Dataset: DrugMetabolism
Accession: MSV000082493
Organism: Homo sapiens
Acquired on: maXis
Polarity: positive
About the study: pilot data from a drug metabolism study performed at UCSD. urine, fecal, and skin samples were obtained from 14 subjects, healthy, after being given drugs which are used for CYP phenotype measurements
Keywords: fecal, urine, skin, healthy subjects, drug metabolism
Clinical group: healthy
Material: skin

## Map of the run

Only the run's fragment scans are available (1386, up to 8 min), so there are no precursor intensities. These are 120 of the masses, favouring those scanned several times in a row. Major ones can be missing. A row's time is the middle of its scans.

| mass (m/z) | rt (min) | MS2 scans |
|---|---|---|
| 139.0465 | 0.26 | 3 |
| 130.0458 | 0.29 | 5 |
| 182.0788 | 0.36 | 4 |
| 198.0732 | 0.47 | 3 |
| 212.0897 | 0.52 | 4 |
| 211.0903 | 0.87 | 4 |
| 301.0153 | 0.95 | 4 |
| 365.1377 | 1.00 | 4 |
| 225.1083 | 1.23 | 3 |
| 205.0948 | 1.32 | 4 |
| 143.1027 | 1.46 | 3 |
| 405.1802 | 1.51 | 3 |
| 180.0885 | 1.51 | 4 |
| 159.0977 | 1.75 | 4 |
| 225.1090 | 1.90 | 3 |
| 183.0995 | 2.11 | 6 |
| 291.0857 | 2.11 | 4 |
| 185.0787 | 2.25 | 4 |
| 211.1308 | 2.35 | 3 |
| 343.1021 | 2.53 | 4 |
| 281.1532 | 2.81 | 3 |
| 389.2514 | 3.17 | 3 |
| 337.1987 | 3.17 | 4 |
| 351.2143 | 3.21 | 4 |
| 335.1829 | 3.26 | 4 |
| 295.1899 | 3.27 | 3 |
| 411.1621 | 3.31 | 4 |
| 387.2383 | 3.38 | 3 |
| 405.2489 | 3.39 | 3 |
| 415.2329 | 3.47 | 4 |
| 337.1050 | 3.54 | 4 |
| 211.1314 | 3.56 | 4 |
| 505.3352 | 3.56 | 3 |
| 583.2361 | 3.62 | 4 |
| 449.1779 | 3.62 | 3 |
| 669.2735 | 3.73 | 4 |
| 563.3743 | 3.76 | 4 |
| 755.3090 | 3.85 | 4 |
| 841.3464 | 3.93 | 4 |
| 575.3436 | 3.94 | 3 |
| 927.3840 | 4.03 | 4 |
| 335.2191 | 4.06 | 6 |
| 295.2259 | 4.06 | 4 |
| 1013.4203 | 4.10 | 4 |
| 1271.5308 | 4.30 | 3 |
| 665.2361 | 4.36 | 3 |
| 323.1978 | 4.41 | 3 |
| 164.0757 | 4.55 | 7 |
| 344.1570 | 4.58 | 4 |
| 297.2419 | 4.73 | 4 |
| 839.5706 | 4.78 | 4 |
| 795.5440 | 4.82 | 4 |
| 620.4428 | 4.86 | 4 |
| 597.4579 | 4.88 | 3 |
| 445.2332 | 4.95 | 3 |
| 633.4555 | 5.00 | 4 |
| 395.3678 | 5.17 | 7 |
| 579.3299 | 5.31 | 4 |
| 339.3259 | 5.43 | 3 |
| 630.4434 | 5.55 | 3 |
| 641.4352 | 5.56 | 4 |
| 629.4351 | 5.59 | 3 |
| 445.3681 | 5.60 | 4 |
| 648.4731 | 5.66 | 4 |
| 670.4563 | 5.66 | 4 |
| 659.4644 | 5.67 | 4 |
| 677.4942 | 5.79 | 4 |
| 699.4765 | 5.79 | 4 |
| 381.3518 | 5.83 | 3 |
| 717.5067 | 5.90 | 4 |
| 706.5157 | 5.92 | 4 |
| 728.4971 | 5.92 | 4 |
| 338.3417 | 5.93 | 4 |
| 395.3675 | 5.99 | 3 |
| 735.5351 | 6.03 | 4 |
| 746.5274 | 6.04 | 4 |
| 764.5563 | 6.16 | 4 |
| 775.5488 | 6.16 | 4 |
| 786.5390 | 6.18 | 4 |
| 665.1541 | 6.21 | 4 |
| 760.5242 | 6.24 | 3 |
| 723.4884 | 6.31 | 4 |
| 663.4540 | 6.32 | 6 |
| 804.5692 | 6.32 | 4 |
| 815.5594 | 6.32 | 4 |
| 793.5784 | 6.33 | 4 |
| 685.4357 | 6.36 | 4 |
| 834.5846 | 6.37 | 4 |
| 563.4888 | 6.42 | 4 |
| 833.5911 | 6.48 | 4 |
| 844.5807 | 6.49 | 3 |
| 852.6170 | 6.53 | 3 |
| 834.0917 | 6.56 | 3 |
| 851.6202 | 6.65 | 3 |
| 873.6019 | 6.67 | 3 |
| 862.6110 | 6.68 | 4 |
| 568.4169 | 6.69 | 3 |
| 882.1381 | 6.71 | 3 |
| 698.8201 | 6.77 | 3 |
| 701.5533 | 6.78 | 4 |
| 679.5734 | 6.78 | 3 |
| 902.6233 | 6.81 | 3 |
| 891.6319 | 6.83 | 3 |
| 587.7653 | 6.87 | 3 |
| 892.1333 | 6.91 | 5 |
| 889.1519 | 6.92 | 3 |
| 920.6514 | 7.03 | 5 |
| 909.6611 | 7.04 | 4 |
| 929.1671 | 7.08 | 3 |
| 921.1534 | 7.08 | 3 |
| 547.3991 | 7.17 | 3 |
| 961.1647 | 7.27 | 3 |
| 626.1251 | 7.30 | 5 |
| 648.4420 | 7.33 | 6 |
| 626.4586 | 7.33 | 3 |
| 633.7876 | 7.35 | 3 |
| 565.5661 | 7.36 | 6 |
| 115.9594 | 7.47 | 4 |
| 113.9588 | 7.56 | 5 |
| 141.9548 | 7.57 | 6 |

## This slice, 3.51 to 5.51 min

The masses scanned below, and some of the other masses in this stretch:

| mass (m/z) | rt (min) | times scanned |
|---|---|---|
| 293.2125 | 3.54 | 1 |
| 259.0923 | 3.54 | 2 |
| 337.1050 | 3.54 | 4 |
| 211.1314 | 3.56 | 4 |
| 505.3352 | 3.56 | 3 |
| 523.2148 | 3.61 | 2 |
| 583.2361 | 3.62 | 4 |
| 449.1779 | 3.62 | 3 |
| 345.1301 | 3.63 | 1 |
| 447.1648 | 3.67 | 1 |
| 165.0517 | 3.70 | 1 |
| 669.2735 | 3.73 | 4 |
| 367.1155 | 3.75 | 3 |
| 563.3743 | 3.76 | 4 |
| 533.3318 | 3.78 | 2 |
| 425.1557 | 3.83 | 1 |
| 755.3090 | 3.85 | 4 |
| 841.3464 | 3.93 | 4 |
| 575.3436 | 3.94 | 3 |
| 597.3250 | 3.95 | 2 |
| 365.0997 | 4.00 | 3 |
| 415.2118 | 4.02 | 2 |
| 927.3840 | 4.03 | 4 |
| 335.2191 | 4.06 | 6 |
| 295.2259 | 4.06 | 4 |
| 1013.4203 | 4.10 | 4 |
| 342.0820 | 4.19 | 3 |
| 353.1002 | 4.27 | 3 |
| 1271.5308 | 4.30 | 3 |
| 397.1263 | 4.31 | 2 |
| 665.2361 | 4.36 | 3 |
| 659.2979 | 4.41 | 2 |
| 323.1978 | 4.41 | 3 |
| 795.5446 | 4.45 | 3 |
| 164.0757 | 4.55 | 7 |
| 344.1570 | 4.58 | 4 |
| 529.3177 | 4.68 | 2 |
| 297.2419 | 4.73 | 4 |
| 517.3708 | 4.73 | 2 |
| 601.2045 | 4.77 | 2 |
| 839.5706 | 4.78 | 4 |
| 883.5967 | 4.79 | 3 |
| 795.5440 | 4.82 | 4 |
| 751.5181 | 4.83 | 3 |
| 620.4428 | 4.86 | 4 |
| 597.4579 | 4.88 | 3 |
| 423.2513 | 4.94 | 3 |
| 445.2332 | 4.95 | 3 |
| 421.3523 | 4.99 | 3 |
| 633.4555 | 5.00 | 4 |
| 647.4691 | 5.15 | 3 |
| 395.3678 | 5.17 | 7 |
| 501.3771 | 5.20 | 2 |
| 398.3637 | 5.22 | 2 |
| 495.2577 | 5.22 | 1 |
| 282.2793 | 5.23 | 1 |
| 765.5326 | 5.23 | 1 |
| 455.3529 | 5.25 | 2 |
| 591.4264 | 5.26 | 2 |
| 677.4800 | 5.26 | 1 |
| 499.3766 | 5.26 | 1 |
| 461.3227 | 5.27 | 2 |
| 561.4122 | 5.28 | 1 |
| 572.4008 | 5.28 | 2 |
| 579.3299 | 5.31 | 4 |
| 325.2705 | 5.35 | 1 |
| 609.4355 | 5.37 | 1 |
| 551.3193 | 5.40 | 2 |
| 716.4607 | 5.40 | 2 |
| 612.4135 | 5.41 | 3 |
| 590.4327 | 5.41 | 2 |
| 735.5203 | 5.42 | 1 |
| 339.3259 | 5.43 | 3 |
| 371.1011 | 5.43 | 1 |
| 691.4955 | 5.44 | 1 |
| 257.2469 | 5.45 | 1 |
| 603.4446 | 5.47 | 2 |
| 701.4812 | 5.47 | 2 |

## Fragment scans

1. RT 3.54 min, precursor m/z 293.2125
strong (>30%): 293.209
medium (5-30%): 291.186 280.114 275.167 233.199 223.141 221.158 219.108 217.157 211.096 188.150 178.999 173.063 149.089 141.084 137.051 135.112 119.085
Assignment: Best ion formula, uncertain: C18H29O3+. This scan alone may not settle the call.

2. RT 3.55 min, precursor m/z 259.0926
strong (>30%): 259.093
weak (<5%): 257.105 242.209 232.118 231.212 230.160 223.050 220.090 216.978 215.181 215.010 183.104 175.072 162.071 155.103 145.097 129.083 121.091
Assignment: Best ion formula, uncertain: C13H16NaO4+. This scan alone may not settle the call.

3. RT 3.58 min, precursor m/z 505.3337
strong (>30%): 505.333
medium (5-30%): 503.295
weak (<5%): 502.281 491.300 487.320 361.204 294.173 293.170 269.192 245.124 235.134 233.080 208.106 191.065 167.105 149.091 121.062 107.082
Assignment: Best ion formula, uncertain: C24H50NaO9+. This ion alone may not settle the call.

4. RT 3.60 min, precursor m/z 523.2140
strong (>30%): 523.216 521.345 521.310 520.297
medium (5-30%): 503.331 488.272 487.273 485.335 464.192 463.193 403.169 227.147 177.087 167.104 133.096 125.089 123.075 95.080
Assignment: Best ion formula, uncertain: C24H36NaO11+. This scan alone may not settle the call.

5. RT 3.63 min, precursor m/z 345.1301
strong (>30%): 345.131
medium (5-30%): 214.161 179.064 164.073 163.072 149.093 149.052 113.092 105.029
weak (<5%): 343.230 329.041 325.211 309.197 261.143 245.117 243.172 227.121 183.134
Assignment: Best ion formula, uncertain: C17H22NaO6+.

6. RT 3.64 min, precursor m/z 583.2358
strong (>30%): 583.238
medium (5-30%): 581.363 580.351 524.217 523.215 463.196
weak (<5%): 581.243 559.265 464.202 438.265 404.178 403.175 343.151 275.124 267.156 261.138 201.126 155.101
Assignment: Best ion formula, uncertain: C26H40NaO13+. This scan alone may not settle the call.
Fragment ions:
583.238: C26H40NaO13+ precursor
403.175: C20H28NaO7+ loss of C6H12O6
343.151: C18H24NaO5+
201.126: C14H17O+

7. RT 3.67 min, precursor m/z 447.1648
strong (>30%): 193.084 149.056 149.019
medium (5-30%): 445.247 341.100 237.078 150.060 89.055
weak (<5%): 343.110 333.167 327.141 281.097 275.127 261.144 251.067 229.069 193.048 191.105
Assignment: Best ion formula, uncertain: C23H27O9+. This scan alone may not settle the call. Some main peaks are unassigned, so the spectrum may be mixed.

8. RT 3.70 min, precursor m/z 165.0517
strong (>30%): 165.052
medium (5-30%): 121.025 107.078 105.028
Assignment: Best ion formula, uncertain: C7H10NaO3+. This scan alone may not settle the call.

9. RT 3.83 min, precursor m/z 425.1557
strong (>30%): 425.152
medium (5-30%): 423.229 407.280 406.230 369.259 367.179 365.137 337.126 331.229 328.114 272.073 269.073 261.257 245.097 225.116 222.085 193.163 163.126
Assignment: No confident formula. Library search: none.

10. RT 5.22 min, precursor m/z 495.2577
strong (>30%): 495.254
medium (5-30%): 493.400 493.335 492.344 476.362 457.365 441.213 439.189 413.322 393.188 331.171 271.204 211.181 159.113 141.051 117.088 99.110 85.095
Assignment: No confident formula. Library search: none.

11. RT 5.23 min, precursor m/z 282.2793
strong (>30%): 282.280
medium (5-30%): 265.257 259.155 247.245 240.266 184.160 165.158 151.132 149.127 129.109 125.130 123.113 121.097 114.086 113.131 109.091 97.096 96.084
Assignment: Best ion formula, uncertain: C18H36NO+.

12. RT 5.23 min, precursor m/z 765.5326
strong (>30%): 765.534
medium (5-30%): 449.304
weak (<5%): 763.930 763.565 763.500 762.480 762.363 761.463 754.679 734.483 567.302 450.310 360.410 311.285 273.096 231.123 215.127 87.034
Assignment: Best ion formula, uncertain: C38H78NaO13+. This ion alone may not settle the call.

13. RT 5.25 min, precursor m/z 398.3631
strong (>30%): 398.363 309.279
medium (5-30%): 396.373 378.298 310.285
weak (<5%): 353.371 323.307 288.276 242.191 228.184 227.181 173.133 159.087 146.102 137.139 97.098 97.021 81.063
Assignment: Best ion formula, uncertain: C24H48NO3+. This scan alone may not settle the call.
Fragment ions:
398.363: C24H48NO3+ precursor
309.279: C20H37O2+ loss of C4H11NO

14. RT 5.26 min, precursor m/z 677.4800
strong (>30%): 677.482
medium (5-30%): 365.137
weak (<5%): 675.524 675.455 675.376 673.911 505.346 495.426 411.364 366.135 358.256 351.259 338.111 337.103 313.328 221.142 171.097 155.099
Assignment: Best ion formula, uncertain: C34H70NaO11+. This ion alone may not settle the call.

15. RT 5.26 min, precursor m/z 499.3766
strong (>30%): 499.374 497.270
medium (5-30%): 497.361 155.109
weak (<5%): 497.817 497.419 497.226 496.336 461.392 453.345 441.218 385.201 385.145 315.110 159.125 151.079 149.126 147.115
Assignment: Best ion formula, uncertain: C32H51O4+. This scan alone may not settle the call.

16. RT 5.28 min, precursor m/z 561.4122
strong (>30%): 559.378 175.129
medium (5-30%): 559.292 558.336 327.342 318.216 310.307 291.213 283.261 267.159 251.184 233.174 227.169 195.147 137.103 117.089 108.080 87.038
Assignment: Best ion formula, uncertain: C34H57O6+. This scan alone may not settle the call. Some main peaks are unassigned, so the spectrum may be mixed.

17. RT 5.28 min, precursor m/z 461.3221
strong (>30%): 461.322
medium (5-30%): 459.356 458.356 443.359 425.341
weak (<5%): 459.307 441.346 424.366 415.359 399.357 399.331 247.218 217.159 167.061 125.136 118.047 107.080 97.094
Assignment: Best ion formula, uncertain: C28H45O5+. This scan alone may not settle the call.

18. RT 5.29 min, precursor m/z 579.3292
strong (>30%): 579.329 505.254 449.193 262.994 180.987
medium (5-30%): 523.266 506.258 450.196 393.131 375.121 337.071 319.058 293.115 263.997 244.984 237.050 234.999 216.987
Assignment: Best ion formula, uncertain: C28H52O10P+.
Fragment ions:
579.329: C28H52O10P+ precursor
523.266: C24H44O10P+ loss of C4H8
505.254: C24H42O9P+ loss of C4H10O
449.193: C20H34O9P+ loss of C8H18O
393.131: C16H26O9P+ loss of C12H26O
244.984: C8H6O7P+
237.050: C8H14O6P+
234.999: C7H8O7P+
216.987: C7H6O6P+
180.987: C4H6O6P+

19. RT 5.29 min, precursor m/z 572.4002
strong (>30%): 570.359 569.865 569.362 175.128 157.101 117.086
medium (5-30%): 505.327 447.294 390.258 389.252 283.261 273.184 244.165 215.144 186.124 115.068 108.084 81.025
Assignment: Low-mass fragments fit 157.101 C12H13+. No confident formula. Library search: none.

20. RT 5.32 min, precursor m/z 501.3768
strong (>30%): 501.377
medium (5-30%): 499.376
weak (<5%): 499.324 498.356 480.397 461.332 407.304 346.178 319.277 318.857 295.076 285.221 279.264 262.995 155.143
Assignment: Best ion formula, uncertain: C26H54NaO7+. This ion alone may not settle the call.

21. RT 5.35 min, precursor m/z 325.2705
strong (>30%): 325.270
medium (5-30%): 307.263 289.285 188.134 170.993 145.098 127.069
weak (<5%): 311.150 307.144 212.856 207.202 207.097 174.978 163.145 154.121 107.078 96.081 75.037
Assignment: Best ion formula, uncertain: C20H37O3+. This scan alone may not settle the call.

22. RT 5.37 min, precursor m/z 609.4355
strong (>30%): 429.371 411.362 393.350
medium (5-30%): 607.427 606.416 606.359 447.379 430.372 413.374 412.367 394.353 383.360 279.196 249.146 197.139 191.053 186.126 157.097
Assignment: Best ion formula, uncertain: C35H61O8+.
Fragment ions:
447.379: C29H51O3+ loss of C6H10O5
429.371: C29H49O2+ loss of C6H12O6
413.374: C29H49O+ loss of C6H12O7
411.362: C29H47O+ loss of C6H14O7
279.196: C17H27O3+
249.146: C15H21O3+
191.053: C7H11O6+

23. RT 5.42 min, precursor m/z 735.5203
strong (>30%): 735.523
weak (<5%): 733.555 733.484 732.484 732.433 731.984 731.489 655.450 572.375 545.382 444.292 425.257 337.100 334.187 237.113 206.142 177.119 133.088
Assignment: Best ion formula, uncertain: C37H76NaO12+. This ion alone may not settle the call.

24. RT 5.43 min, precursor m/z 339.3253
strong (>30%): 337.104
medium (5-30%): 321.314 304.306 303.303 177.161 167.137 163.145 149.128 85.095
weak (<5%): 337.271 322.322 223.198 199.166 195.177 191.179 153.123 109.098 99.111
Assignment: Best ion formula, uncertain: C22H43O2+. Some main peaks are unassigned, so the spectrum may be mixed.

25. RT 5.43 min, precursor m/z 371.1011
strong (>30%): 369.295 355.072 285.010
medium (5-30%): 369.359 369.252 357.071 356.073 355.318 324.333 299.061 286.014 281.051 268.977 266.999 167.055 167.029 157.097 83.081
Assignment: Reads as siloxane background ion.

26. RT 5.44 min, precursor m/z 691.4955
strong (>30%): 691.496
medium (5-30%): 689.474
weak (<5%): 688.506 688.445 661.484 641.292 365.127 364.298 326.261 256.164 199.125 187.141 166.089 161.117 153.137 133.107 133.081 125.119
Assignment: Best ion formula, uncertain: C35H72NaO11+. This ion alone may not settle the call.

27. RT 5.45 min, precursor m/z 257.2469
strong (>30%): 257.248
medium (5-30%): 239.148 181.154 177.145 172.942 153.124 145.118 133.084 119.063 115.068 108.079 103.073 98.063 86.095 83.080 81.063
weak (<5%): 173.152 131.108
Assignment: No confident formula. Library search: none.

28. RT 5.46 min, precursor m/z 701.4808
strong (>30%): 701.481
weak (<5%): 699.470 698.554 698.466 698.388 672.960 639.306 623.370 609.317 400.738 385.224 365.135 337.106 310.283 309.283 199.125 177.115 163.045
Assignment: Best ion formula, uncertain: C36H70NaO11+. This scan alone may not settle the call.

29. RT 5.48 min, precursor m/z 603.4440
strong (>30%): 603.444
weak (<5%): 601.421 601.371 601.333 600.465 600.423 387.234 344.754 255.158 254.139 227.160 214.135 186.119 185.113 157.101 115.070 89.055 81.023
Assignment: Composition C31H64NaO9+; not identified further. This ion alone may not settle the call.

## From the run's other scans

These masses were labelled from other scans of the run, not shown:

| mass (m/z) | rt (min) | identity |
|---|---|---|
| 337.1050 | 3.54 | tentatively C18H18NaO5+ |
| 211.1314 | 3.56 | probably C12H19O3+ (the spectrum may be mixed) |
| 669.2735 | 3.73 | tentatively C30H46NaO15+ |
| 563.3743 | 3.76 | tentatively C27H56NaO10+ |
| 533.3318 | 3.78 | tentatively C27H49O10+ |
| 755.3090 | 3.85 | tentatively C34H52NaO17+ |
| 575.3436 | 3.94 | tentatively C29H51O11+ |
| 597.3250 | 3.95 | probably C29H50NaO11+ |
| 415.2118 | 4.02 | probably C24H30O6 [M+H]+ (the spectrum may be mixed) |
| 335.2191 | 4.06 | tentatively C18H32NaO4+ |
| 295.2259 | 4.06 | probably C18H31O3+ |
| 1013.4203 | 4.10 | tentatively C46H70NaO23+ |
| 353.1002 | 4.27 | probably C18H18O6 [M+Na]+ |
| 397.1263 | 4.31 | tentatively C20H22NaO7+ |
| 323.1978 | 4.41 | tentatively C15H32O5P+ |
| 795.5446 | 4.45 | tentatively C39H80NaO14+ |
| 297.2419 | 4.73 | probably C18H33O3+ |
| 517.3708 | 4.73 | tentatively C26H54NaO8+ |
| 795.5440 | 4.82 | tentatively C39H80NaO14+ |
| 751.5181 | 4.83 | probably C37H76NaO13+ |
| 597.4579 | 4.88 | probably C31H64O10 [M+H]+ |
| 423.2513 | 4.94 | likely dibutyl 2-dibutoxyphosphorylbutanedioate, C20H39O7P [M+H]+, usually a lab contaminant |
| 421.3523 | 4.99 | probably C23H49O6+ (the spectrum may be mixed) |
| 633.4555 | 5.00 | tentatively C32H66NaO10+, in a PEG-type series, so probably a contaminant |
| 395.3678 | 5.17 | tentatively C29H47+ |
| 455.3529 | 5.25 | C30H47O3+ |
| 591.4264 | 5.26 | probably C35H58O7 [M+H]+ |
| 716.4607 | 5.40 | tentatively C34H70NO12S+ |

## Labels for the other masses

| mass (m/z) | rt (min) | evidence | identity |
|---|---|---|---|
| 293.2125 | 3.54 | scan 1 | tentatively C18H29O3+ |
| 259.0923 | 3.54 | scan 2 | tentatively C13H16NaO4+ |
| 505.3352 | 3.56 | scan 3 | tentatively C24H50NaO9+ |
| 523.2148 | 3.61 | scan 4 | tentatively C24H36NaO11+ |
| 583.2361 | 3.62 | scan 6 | tentatively C26H40NaO13+ |
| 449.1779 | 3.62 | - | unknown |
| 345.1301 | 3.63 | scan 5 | tentatively C17H22NaO6+ |
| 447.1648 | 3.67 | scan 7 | tentatively C23H27O9+ (the spectrum may be mixed) |
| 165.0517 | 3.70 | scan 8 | tentatively C7H10NaO3+ |
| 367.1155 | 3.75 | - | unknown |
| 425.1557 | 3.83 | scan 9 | unknown |
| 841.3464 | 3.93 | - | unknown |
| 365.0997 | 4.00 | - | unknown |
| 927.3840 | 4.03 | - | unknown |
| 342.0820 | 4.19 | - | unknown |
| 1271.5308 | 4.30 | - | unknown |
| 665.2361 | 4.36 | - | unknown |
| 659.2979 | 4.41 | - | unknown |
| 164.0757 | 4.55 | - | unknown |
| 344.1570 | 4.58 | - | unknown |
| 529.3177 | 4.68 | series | probably a PEG-type polymer or detergent, one of a series 44.026 Da apart in neutral mass |
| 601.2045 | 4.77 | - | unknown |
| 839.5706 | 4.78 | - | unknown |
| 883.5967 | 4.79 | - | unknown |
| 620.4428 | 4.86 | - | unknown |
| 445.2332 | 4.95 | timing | probably [M+Na]+ of the molecule that gives 423.2513 (likely dibutyl 2-dibutoxyphosphorylbutanedioate), usually a lab contaminant |
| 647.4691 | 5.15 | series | probably a PEG-type polymer or detergent, one of a series 44.026 Da apart in neutral mass |
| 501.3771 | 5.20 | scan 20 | tentatively C26H54NaO7+, in a PEG-type series, so probably a contaminant |
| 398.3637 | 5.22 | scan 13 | tentatively C24H48NO3+ |
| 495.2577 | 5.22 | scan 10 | unknown |
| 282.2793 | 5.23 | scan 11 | tentatively C18H36NO+ |
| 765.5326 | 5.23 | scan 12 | tentatively C38H78NaO13+, in a PEG-type series, so probably a contaminant |
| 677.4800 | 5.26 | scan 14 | tentatively C34H70NaO11+, in a PEG-type series, so probably a contaminant |
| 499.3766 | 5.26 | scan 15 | tentatively C32H51O4+ |
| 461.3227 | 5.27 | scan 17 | tentatively C28H45O5+ |
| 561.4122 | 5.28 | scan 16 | tentatively C34H57O6+ (the spectrum may be mixed) |
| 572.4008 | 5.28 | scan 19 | unknown |
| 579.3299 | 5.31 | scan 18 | tentatively C28H52O10P+ |
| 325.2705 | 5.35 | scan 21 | tentatively C20H37O3+ |
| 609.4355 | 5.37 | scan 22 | tentatively C35H61O8+ |
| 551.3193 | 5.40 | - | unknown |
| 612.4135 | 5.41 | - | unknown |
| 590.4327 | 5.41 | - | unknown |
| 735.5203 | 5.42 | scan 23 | tentatively C37H76NaO12+ |
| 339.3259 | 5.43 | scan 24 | tentatively C22H43O2+ (the spectrum may be mixed) |
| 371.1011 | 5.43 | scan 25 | probably a siloxane background ion |
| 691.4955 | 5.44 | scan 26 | tentatively C35H72NaO11+ |
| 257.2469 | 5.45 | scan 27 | unknown |
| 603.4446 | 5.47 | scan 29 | probably C31H64NaO9+ |
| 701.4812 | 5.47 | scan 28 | tentatively C36H70NaO11+ |

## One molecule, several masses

- At 4.94 min, 2 masses probably come from one molecule, likely dibutyl 2-dibutoxyphosphorylbutanedioate (C20H39O7P), usually a lab contaminant: 423.2513 [M+H]+ and 445.2332 [M+Na]+.